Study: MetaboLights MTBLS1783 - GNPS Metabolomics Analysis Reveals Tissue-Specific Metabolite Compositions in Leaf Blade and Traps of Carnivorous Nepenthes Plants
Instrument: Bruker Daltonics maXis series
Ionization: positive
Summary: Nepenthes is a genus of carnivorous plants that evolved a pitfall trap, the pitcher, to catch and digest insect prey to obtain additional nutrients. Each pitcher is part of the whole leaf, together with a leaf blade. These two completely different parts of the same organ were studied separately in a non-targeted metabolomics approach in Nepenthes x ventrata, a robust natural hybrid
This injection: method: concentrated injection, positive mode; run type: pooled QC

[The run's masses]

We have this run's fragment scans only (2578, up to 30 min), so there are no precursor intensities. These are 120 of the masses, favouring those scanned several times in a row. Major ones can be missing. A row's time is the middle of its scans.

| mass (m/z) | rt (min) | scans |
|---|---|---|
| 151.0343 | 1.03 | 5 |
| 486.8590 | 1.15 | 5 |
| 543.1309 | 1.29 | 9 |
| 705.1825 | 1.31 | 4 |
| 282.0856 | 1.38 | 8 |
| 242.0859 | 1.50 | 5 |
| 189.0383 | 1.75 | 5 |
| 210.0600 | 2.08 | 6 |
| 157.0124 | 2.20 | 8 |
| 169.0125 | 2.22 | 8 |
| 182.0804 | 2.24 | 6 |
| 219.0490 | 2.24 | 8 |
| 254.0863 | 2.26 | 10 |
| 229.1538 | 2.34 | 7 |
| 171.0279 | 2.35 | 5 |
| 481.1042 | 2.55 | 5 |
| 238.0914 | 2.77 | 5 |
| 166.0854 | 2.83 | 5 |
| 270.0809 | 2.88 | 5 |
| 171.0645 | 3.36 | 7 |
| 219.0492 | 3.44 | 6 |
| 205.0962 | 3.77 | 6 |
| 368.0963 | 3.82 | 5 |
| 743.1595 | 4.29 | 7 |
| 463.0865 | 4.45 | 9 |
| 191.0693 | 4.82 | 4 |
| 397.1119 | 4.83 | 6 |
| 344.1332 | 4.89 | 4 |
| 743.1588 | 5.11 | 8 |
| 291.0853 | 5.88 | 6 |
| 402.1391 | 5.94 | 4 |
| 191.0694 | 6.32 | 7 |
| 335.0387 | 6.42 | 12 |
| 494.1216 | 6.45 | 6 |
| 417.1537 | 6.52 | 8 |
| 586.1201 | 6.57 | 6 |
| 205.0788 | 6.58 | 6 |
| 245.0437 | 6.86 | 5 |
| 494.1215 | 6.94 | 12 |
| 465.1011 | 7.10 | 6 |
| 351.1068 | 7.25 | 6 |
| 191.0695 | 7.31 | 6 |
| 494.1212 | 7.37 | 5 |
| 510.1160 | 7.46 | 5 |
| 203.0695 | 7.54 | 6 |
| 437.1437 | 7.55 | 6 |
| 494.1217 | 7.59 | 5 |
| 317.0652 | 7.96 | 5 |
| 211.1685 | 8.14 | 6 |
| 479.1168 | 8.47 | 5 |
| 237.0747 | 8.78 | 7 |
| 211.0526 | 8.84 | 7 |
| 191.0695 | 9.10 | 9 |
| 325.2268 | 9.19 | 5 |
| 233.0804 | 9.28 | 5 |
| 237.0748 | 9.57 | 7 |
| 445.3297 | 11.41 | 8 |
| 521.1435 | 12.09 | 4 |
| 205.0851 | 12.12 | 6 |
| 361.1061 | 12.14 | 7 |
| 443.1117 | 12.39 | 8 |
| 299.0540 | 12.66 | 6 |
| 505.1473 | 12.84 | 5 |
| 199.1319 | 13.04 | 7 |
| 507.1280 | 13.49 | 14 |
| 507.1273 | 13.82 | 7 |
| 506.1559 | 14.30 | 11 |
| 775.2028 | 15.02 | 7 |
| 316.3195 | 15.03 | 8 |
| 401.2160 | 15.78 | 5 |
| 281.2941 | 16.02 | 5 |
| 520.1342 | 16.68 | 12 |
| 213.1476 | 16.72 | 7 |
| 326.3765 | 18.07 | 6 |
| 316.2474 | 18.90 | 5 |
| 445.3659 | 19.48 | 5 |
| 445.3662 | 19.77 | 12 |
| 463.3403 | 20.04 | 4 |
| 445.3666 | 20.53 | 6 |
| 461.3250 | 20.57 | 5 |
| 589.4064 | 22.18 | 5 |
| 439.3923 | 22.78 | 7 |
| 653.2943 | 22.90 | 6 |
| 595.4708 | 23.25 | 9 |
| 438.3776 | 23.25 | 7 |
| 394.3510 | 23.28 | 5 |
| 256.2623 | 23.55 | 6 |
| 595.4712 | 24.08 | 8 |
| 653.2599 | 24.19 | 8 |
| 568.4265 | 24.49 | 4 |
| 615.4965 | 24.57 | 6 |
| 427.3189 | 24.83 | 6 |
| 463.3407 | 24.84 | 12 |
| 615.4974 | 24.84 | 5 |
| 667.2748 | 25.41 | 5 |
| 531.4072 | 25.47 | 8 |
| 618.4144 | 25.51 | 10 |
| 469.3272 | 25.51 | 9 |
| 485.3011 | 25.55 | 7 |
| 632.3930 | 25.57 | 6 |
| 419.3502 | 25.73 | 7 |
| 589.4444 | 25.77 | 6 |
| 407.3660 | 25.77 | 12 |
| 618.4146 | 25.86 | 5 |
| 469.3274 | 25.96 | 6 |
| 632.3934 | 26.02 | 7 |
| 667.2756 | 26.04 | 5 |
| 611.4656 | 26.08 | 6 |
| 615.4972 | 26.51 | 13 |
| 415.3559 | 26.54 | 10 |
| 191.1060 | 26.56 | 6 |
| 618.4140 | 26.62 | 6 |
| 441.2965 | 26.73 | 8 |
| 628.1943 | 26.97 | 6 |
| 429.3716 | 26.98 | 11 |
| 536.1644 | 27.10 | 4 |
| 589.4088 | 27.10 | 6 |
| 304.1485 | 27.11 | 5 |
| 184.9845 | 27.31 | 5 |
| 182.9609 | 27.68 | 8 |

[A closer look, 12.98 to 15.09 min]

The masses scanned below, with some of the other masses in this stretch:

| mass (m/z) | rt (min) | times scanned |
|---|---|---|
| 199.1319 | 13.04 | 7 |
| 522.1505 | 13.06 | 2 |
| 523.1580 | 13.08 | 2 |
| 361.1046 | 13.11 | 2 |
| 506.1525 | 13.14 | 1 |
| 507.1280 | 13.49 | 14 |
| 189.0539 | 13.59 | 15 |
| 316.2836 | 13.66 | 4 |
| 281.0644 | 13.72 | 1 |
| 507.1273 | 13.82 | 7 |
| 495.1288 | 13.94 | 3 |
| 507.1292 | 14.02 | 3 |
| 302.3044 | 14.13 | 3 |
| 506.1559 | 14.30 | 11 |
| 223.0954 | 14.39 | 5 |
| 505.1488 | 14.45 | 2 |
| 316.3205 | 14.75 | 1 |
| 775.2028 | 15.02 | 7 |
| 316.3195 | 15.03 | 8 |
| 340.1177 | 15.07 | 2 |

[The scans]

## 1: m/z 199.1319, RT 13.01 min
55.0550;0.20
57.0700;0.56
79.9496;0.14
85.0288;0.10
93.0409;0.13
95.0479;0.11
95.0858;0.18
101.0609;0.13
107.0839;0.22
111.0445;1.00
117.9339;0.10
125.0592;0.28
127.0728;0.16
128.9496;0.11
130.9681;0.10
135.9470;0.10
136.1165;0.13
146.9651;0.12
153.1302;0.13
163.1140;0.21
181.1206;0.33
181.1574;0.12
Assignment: The ion is C11H19O3+.

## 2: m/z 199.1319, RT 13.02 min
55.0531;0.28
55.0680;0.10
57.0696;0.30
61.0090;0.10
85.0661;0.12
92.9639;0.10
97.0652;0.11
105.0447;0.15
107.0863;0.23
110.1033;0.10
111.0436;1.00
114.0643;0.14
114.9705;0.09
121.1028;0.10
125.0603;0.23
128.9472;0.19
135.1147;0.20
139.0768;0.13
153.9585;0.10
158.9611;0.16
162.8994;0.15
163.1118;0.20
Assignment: The ion is C11H19O3+.

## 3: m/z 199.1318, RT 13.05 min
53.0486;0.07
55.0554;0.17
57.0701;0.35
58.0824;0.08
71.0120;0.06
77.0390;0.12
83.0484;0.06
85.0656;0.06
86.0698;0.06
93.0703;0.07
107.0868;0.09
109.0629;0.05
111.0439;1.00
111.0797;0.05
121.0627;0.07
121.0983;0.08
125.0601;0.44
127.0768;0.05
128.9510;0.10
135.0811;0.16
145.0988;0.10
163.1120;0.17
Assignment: Likely formula C11H18O3 ([M+H]+, ion C11H19O3+).

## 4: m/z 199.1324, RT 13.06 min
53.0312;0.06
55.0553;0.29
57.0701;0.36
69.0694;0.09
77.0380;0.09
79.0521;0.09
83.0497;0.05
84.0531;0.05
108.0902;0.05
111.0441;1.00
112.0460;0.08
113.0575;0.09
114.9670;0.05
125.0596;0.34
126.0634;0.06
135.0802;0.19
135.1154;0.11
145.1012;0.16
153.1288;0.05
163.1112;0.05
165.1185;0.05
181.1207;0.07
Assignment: Likely formula C11H18O3 ([M+H]+, ion C11H19O3+).

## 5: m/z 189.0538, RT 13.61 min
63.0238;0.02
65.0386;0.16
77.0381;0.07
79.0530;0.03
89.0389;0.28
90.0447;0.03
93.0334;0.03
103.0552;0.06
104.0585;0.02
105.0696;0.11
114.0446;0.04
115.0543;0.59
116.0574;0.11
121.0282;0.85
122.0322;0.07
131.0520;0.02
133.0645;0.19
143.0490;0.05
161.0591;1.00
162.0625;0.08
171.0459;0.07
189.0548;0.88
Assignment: Level 3: C11H8O3 | [M+H]+ | Plumbagin or isomer | CC1=CC(=O)c2c(O)cccc2C1=O. Compound class: Benzenoids / Naphthalenes.

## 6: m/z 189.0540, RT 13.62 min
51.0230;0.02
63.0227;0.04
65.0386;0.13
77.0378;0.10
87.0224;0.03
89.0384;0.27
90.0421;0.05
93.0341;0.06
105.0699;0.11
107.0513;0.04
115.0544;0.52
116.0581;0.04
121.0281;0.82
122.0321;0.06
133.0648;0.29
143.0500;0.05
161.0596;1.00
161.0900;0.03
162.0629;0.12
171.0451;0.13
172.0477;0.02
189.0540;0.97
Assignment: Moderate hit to Plumbagin, O=C1C=C(C)C(=O)c2cccc(O)c21; C11H8O3 as [M+H]+. The formula is firmer than the structure. Compound class: Naphthalenes.

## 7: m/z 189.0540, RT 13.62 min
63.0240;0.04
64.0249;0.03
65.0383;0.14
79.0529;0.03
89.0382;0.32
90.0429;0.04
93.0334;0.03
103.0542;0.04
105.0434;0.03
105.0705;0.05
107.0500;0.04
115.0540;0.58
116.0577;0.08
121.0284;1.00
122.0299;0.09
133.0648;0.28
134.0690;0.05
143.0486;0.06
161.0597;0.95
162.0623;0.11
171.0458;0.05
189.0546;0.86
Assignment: Formula C11H8O3, ion [M+H]+. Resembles Plumbagin (CC1=CC(=O)c2c(O)cccc2C1=O) but not peak for peak; possibly an isomer. (Benzenoids / Naphthalenes)

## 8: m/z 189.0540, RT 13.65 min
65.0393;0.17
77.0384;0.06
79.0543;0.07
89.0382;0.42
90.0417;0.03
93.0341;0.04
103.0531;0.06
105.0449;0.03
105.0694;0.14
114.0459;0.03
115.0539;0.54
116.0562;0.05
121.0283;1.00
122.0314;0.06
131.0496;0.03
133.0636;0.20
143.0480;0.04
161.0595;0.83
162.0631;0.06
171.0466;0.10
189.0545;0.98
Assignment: [M+H]+ of C11H8O3. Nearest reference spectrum Plumbagin, CC1=CC(=O)c2c(O)cccc2C1=O; the fit is partial, so an isomer is as likely. Belongs to Benzenoids > Naphthalenes.

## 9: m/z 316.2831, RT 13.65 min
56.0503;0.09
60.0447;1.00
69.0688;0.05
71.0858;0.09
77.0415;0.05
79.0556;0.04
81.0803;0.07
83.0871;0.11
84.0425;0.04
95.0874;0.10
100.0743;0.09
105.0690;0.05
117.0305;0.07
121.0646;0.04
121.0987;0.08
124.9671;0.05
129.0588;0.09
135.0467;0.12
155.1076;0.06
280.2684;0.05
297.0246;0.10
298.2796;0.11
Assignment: The ion is C18H38NO3+.

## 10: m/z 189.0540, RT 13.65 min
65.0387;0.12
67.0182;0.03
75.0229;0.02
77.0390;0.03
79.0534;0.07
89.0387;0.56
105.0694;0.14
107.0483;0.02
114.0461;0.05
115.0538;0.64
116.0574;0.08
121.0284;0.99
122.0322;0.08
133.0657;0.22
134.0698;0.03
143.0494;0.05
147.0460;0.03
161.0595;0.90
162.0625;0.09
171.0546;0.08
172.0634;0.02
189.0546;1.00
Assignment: Tentative: Plumbagin (C11H8O3, [M+H]+), CC1=CC(=O)c2c(O)cccc2C1=O, or a close isomer. Class: Naphthalenes.

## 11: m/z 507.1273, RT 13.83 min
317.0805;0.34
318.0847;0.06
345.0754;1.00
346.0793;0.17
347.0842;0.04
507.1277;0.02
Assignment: Neutral losses: C6H10O5 to 345.0754. No confident formula. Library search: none.

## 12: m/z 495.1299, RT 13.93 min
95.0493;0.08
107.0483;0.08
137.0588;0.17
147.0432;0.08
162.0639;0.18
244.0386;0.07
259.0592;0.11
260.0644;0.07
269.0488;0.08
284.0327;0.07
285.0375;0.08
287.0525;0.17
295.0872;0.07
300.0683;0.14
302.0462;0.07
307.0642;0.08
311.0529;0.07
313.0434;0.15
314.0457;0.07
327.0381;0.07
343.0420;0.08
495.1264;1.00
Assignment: By mass alone: 95.0493 C6H7O+. No confident formula. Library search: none.

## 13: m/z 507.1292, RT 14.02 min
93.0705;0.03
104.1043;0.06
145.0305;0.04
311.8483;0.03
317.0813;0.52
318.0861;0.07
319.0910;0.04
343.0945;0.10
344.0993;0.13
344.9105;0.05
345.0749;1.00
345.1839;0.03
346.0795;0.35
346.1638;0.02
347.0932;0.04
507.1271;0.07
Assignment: Formula candidates: C23H24N4NaO6S+, score 0.12. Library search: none.

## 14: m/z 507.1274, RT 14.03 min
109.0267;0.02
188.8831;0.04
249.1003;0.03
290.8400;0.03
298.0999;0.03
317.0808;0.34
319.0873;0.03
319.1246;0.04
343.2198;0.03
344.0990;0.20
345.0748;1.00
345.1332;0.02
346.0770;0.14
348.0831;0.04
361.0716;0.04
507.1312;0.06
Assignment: Neutral losses: C6H10O5 to 345.0748. No confident formula. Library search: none.

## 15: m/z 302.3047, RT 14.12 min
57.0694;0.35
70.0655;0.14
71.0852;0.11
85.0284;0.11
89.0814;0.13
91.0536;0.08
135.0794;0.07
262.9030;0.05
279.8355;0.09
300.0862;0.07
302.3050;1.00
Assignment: Best ion formula, uncertain: C18H40NO2+.
Ranked candidates for C18H39NO2 [M+H]+:
- 2,2'-(Tetradecylimino)diethanol, CCCCCCCCCCCCCCN(CCO)CCO: 0.28
- something else: 0.72

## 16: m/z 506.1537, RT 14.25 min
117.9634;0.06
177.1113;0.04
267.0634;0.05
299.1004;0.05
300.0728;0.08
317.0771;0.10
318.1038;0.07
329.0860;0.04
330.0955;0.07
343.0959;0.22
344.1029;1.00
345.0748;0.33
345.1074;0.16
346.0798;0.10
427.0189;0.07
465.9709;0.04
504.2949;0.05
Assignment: Neutral losses: C6H10O5 to 344.1029. Formula candidates: C26H24N3O8+, score 0.40. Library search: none.

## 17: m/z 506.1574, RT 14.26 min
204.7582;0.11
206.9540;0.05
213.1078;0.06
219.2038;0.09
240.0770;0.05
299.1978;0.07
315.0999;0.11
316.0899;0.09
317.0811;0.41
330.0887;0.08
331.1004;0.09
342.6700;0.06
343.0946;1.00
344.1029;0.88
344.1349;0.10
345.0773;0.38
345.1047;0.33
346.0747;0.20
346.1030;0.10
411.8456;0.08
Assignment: Formula candidates: C23H28N3O8S+, score 0.42. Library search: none.

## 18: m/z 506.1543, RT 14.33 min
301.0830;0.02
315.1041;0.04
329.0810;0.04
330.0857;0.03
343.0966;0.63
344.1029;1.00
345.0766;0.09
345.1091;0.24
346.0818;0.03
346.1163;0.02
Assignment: Neutral losses: C6H10O5 to 344.1029. Formula candidates: C26H24N3O8+, score 0.44. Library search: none.

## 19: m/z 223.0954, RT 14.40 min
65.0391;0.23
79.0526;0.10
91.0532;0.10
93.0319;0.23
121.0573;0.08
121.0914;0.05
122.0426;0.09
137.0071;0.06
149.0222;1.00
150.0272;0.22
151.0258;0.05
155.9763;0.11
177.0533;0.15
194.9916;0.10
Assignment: Neutral losses: C2H6O to 177.0533, C5H8O4 to 91.0532. [M+H]+ of C12H14O4, probably Diethyl phthalate, CCOC(=O)c1ccccc1C(=O)OCC. Likely class: Benzene and substituted derivatives. This scan alone may not settle the call.
Ranked candidates for C12H14O4 [M+H]+:
- Diethyl phthalate, CCOC(=O)c1ccccc1C(=O)OCC: 0.80
- something else: 0.20

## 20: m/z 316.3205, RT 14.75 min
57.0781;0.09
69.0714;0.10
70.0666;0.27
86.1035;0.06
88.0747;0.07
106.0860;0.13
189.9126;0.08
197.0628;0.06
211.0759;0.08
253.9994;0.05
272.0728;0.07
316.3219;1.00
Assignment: Best ion formula, uncertain: C19H42NO2+. This scan alone may not settle the call.

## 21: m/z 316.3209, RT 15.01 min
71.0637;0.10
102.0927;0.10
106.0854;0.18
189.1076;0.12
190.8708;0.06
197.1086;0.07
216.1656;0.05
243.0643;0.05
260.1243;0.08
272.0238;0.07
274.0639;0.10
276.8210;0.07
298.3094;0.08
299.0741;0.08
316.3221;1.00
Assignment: The ion is C19H42NO2+. This scan alone may not settle the call.

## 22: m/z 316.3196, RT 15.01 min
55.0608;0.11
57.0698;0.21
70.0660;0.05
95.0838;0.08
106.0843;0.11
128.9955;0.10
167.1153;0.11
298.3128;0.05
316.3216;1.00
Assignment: The ion is C19H42NO2+.

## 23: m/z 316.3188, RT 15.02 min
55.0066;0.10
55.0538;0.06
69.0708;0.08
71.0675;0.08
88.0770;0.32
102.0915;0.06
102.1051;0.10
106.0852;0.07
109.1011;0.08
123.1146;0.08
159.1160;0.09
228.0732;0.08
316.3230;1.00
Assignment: By mass alone: 109.1011 C8H13+, 102.0915 C5H12NO+, 55.0538 C4H7+. No confident formula. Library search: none.

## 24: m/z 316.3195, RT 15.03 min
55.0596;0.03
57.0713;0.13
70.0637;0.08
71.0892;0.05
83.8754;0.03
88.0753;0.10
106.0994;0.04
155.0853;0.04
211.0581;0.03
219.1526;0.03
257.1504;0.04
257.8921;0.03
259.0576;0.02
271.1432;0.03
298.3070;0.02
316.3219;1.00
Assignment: Best ion formula, uncertain: C19H42NO2+.

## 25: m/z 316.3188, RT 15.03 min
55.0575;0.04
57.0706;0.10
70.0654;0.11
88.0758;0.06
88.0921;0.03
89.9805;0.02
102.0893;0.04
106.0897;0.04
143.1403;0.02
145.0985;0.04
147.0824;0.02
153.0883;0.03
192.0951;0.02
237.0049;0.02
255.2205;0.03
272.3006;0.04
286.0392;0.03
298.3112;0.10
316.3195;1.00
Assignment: Best ion formula, uncertain: C19H42NO2+.

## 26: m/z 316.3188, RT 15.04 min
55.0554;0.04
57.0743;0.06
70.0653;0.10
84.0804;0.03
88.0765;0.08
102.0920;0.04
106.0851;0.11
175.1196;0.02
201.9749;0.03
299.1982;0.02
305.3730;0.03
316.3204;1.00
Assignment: Likely formula C19H41NO2 ([M+H]+, ion C19H42NO2+). This scan alone may not settle the call.
Ranked candidates:
- 2-[2-hydroxyethyl(pentadecyl)amino]ethanol, CCCCCCCCCCCCCCCN(CCO)CCO as [M+H]+: 0.27
- Methyl stearate, CCCCCCCCCCCCCCCCCC(=O)OC as [M+NH4]+: 0.12
- FA 19:0, CCCCCCCCCCCCCCCCCCC(=O)O as [M+NH4]+: 0.10
- something else: 0.51

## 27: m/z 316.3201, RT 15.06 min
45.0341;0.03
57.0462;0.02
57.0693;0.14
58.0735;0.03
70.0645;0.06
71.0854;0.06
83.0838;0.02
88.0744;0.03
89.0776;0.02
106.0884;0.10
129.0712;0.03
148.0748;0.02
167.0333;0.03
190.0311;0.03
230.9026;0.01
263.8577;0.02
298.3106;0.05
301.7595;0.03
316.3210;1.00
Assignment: Neutral losses: H2O to 298.3106. Likely formula C19H41NO2 ([M+H]+, ion C19H42NO2+).

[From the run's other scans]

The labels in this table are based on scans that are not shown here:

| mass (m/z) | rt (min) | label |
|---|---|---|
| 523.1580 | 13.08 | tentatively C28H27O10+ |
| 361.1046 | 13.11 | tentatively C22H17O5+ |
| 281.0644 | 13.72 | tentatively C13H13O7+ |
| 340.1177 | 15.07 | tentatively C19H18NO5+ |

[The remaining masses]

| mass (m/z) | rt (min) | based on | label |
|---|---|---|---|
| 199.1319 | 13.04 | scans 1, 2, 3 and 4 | probably C11H18O3 [M+H]+ |
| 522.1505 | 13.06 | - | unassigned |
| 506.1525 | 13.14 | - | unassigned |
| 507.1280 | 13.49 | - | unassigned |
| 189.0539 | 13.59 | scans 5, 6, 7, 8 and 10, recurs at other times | tentatively Plumbagin or an isomer, C11H8O3 [M+H]+ (perhaps background, or a peak's tail) |
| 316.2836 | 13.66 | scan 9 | C18H38NO3+ |
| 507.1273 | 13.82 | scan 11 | unassigned |
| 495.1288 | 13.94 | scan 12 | unassigned |
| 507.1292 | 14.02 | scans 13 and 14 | unassigned |
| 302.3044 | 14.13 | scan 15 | tentatively C18H40NO2+ |
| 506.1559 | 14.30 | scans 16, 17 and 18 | unassigned |
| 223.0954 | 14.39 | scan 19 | likely Diethyl phthalate, C12H14O4 [M+H]+, usually a lab contaminant |
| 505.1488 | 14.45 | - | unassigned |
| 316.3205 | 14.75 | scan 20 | tentatively C19H42NO2+ |
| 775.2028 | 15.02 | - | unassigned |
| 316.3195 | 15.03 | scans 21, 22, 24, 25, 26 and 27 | probably C19H41NO2 [M+H]+ |